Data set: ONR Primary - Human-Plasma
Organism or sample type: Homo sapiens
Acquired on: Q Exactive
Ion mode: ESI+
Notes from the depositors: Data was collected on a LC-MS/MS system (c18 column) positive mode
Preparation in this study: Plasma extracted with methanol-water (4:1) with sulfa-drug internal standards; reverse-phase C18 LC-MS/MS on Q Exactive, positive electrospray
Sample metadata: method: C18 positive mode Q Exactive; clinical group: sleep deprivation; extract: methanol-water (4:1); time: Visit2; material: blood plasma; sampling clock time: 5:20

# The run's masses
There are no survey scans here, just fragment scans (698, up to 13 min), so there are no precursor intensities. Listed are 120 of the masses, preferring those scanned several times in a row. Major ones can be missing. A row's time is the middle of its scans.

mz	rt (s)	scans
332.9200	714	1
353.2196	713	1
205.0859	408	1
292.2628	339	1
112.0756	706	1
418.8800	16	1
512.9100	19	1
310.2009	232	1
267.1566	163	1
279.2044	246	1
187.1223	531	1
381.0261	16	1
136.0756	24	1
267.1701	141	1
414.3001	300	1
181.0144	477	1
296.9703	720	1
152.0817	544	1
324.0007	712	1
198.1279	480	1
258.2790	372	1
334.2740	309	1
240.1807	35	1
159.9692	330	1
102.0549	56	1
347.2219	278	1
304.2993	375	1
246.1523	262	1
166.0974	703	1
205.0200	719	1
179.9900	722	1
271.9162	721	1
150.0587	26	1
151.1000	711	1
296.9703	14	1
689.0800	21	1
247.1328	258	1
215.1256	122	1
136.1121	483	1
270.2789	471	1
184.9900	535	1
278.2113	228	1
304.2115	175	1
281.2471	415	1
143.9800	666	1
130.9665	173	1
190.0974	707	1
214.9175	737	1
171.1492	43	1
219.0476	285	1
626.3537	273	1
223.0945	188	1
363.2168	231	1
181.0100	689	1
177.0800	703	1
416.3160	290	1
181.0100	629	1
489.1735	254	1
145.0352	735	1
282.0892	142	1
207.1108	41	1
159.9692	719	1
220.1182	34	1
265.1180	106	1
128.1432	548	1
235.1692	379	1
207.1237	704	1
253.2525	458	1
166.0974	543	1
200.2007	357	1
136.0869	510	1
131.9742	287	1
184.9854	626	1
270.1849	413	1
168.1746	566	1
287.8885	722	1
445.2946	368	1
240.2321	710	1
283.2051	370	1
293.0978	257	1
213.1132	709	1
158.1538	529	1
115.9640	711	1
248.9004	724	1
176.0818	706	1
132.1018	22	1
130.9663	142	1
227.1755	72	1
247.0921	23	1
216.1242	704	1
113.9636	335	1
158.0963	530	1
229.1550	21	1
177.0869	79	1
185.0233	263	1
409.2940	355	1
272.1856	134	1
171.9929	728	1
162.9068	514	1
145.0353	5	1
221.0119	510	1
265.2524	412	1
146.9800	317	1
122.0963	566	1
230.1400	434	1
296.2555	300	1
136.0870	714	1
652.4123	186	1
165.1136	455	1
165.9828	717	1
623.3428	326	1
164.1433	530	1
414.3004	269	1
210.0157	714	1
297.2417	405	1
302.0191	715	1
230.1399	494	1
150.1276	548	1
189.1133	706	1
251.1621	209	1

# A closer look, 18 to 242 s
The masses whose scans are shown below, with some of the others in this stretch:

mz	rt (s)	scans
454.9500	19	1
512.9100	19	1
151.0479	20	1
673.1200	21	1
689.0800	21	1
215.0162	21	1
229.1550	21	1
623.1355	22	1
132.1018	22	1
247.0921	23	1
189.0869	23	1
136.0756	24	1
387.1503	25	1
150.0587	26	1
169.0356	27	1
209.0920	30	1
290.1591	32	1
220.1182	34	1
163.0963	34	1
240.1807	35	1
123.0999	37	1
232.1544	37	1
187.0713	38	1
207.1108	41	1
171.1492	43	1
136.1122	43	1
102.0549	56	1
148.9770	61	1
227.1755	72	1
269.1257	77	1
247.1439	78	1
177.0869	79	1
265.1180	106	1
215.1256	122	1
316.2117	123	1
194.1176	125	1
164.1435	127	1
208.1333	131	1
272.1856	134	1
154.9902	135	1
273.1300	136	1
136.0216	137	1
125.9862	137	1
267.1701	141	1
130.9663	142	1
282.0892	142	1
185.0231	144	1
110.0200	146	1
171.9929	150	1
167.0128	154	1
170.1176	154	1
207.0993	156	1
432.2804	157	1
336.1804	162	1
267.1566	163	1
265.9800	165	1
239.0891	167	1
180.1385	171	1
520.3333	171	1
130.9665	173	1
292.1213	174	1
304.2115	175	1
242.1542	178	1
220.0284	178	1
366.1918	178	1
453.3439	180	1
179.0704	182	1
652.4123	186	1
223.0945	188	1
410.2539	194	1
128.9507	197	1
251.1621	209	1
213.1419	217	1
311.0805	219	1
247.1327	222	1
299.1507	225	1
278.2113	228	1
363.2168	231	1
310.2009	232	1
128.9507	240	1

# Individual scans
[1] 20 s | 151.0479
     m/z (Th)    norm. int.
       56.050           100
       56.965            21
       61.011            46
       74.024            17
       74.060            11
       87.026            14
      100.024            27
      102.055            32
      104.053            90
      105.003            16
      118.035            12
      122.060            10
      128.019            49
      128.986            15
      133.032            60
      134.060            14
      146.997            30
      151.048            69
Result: Composition C5H8N2NaO2+; not identified further. This ion alone may not settle the call.

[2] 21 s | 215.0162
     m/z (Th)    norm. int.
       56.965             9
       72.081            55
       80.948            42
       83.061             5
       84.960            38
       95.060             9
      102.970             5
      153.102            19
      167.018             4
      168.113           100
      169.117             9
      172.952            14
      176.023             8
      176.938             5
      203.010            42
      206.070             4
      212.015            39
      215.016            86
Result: Not annotated.

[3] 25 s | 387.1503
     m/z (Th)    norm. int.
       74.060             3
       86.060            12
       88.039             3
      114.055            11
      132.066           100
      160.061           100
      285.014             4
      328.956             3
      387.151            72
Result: By mass alone: 160.061 C6H10NO4+, 132.066 C5H10NO3+, 114.055 C5H8NO2+, 86.060 C4H8NO+. Formula candidates: C15H23N4O8+, score 0.12.

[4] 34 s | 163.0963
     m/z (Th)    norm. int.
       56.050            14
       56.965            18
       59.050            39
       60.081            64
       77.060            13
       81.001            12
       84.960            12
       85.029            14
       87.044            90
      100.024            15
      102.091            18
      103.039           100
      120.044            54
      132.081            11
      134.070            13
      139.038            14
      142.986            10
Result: Ion C7H15O4+, likely [M+H]+ of C7H14O4; structure open.
Peaks: 59.050: C3H7O+; 77.060: C3H9O2+ loss of C4H6O2; 85.029: C4H5O2+; 87.044: C4H7O2+ loss of C3H8O2; 103.039: C4H7O3+ loss of C3H8O
Structure candidates for C7H14O4 [M+H]+, most likely first: [(2S)-2-hydroxypropyl] (3R)-3-hydroxybutanoate, CC(O)COC(=O)CC(C)O 0.22; CC(O)CC(=O)OCCCO (in silico) 0.10; something else 0.68

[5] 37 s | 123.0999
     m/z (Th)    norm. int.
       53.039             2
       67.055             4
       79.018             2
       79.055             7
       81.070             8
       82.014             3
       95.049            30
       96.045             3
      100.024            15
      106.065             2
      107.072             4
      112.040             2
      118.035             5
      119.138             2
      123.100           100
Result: No confident match or formula.

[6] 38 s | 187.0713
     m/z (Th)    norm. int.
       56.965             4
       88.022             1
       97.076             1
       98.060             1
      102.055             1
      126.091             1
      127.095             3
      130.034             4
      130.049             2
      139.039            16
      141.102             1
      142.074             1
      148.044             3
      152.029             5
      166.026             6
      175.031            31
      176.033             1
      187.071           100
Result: Composition C7H11N2O4+; not identified further. This ion alone may not settle the call.

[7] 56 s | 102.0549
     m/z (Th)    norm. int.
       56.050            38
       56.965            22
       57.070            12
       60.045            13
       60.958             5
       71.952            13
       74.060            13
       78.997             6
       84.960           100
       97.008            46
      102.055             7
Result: Ion formula probably C4H8NO2+. Possibly formed in the source. Some main peaks are unassigned, so the spectrum may be mixed.

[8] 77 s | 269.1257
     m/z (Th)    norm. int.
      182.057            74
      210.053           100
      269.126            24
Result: [M+Na]+ of C14H18N2O2, probably Hypaphorine, C[N+](C)(C)C(Cc1c[nH]c2ccccc12)C(=O)O.
Peaks: 182.057: C10H9NNaO+ loss of C4H9NO; 210.053: C11H9NNaO2+ loss of C3H9N; 269.126: C14H18N2NaO2+ precursor
Structure candidates, most likely first: Hypaphorine, C[N+](C)(C)C(Cc1c[nH]c2ccccc12)C(=O)O as [M+Na]+ 0.81; 3-(1H-indol-3-yl)-2-(propylamino)propanoic acid, CCCNC(Cc1c[nH]c2ccccc12)C(=O)O as [M+Na]+ 0.07; something else 0.12

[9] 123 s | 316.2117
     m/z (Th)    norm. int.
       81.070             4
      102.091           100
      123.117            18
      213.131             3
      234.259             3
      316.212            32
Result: Ion C16H30NO5+, likely [M+H]+ of C16H29NO5; structure open. Likely class: Fatty Acyls.
Peaks: 81.070: C6H9+; 102.091: C5H12NO+; 123.117: C9H15+; 316.212: C16H30NO5+ precursor
Structure candidates for C16H29NO5 [M+H]+, most likely first: COC(=O)CCC(=O)OCCN1C(C)(C)CC(O)CC1(C)C 0.11; CC1(C)CC(OC(=O)CCCC(=O)O)CC(C)(C)N1CCO (in silico) 0.03; COC(=O)CCC(=O)OC1CC(C)(C)N(CCO)C(C)(C)C1 (in silico) 0.03; something else 0.83

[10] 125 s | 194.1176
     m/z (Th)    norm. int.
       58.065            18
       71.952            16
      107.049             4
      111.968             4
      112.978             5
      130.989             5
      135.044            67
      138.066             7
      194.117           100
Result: Ion C11H16NO2+, likely [M]+ of C11H16NO2; structure open.
Peaks: 58.065: C3H8N+; 107.049: C7H7O+ loss of C4H9NO; 135.044: C8H7O2+ loss of C3H9N; 194.117: C11H16NO2+ precursor
Structure candidates for C11H16NO2 [M]+, most likely first: (4-carboxyphenyl)methyl-trimethylazanium, C[N+](C)(C)Cc1ccc(C(=O)O)cc1 0.48; (3-carboxyphenyl)methyl-trimethylazanium, C[N+](C)(C)Cc1cccc(C(=O)O)c1 0.03; something else 0.49

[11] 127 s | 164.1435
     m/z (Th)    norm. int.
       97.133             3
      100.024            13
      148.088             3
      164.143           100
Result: Ion formula probably C11H18N+.

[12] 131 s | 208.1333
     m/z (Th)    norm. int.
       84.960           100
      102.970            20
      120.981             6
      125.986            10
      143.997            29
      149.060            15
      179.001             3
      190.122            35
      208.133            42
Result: Composition C12H18NO2+; not identified further. This scan alone may not settle the call. Some main peaks are unassigned, so the spectrum may be mixed.

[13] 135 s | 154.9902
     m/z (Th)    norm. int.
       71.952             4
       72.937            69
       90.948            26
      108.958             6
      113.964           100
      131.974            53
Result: Reads as inorganic or metal-containing ion.

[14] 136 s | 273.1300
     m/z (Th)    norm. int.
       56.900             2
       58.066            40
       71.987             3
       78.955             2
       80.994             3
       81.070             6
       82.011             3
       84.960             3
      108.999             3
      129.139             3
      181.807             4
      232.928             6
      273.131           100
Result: Reads as inorganic or metal-containing ion. This scan alone may not settle the call.

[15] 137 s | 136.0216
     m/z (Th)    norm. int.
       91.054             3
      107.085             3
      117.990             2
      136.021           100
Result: Ion formula probably C7H6NS+.

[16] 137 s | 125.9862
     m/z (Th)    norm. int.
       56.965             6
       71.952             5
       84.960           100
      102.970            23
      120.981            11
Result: Probably not a sample metabolite as such: calcium adduct ion, CaC3H4NO2+.

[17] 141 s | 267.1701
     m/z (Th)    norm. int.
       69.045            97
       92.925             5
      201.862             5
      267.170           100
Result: Ion C14H23N2O3+, likely [M+H]+ of C14H22N2O3; structure open.
Peaks: 69.045: C3H5N2+; 267.170: C14H23N2O3+ precursor

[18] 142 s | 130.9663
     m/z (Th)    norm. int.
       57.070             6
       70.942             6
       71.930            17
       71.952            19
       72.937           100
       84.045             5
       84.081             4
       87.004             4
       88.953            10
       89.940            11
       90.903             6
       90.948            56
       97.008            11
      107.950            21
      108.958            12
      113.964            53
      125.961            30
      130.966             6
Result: Reads as inorganic or metal-containing ion.

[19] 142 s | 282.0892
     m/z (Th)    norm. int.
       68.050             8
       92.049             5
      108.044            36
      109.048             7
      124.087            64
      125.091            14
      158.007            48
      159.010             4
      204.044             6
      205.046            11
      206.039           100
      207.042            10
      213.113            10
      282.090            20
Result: By mass alone: 124.087 C6H10N3+, 108.044 C6H6NO+, 92.049 C6H6N+, 68.050 C4H6N+.

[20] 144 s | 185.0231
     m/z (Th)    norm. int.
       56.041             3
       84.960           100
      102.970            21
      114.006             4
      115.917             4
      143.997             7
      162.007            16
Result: Probably not a sample metabolite as such: calcium adduct ion, CaC5H9N2O3+.

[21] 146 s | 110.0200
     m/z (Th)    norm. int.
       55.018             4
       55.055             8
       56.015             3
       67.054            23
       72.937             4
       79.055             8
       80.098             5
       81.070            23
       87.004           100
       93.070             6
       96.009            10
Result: Reads as inorganic or metal-containing ion. This scan alone may not settle the call.

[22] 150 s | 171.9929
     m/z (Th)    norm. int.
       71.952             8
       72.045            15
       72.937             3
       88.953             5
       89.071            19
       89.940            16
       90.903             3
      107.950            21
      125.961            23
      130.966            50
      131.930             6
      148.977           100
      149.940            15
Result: Reads as inorganic or metal-containing ion.

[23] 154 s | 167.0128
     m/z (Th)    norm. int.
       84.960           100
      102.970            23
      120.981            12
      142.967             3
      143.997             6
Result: Reads as inorganic or metal-containing ion.

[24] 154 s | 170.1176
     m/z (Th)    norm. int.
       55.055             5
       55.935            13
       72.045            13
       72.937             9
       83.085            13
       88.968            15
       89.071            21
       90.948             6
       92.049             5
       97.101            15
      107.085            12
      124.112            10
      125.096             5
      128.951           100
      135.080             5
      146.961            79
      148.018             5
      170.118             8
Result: Composition C9H16NO2+; not identified further. Some main peaks are unassigned, so the spectrum may be mixed.

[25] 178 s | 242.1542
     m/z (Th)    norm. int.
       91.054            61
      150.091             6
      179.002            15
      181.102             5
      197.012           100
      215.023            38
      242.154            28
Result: Composition C16H20NO+; not identified further. Some main peaks are unassigned, so the spectrum may be mixed.

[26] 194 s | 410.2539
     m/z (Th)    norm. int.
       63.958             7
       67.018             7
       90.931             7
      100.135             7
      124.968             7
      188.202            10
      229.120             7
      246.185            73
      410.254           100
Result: Ion formula probably C22H36NO6+. This scan alone may not settle the call.
Peaks: 67.018: C4H3O+; 246.185: C16H24NO+; 410.254: C22H36NO6+ precursor

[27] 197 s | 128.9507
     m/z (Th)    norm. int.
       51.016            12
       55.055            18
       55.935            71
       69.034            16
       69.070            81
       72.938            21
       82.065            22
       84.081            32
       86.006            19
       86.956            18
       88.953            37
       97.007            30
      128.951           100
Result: Probably not a sample metabolite as such: iron adduct ion, FeC2H3NO2+. This scan alone may not settle the call.

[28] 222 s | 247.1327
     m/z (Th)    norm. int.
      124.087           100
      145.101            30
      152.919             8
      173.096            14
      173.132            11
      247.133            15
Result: Ion formula probably C15H19O3+.

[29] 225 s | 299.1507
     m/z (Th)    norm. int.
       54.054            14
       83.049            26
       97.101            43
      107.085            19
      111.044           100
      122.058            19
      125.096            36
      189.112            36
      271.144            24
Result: By mass alone: 125.096 C8H13O+, 111.044 C6H7O2+, 107.085 C8H11+, 97.101 C7H13+, 83.049 C5H7O+.

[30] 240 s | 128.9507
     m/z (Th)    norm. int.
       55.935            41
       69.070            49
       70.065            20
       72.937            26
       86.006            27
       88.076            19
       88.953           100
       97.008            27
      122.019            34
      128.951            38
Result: Reads as inorganic or metal-containing ion. This scan alone may not settle the call.

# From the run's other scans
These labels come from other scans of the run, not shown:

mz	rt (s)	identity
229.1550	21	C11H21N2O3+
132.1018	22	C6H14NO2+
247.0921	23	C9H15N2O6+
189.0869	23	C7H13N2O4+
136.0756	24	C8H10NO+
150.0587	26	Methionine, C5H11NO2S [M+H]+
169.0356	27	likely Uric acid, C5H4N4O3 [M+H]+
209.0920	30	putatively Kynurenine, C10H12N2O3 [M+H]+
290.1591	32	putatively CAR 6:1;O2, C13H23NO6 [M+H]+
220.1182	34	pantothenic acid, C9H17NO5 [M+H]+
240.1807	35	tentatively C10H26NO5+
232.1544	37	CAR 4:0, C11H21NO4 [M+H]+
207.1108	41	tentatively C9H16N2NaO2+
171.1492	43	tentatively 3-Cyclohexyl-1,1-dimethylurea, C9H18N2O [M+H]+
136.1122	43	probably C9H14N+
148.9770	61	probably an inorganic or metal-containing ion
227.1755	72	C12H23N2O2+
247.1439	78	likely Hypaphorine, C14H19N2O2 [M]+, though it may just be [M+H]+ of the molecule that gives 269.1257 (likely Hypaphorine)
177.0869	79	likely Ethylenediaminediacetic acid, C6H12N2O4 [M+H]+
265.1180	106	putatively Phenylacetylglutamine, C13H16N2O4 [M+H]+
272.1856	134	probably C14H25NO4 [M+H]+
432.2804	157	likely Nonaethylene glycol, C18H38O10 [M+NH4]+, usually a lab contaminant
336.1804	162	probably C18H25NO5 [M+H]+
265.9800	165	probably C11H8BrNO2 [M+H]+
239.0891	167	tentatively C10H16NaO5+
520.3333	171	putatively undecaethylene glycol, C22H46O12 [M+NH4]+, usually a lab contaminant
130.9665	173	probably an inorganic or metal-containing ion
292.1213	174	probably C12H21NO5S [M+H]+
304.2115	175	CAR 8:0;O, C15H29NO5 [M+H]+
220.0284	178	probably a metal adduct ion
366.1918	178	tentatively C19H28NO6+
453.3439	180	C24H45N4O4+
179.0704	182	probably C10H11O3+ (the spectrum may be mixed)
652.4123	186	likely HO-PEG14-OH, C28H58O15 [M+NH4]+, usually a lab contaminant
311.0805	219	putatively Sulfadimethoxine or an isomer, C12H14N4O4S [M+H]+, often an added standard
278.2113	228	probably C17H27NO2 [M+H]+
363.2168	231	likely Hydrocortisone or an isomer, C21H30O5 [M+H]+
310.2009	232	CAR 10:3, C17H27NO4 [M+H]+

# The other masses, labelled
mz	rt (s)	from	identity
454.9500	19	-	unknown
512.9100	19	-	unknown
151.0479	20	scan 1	probably C5H8N2NaO2+
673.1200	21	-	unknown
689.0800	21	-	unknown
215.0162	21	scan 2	unknown
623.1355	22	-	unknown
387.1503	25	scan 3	unknown
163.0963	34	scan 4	probably C7H14O4 [M+H]+
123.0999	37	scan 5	unknown
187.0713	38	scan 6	probably C7H11N2O4+
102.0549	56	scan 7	tentatively C4H8NO2+ (the spectrum may be mixed)
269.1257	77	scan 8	likely Hypaphorine, C14H18N2O2 [M+Na]+
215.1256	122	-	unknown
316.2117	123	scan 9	probably C16H29NO5 [M+H]+
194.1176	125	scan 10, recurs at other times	probably C11H16NO2 [M]+ (perhaps background, or a peak's tail)
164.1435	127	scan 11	tentatively C11H18N+
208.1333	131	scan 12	probably C12H18NO2+ (the spectrum may be mixed)
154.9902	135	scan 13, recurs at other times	probably an inorganic or metal-containing ion (perhaps background, or a peak's tail)
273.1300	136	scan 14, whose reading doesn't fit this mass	unknown
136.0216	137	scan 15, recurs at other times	tentatively C7H6NS+ (perhaps background, or a peak's tail)
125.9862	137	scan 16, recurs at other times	probably a calcium adduct ion (perhaps background, or a peak's tail)
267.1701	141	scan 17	probably C14H22N2O3 [M+H]+
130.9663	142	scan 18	probably an inorganic or metal-containing ion
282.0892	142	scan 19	unknown
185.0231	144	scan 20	probably a calcium adduct ion
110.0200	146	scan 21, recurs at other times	probably an inorganic or metal-containing ion (perhaps background, or a peak's tail)
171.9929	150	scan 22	probably an inorganic or metal-containing ion
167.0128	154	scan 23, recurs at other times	probably an inorganic or metal-containing ion (perhaps background, or a peak's tail)
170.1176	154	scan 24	probably C9H16NO2+ (the spectrum may be mixed)
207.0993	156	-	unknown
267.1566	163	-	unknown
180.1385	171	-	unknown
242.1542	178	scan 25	probably C16H20NO+ (the spectrum may be mixed)
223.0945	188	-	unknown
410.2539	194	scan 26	tentatively C22H36NO6+
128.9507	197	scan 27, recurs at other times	probably an iron adduct ion (perhaps background, or a peak's tail)
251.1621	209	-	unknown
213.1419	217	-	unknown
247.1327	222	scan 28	tentatively C15H19O3+
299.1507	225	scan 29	unknown
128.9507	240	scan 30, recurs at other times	probably an inorganic or metal-containing ion (perhaps background, or a peak's tail)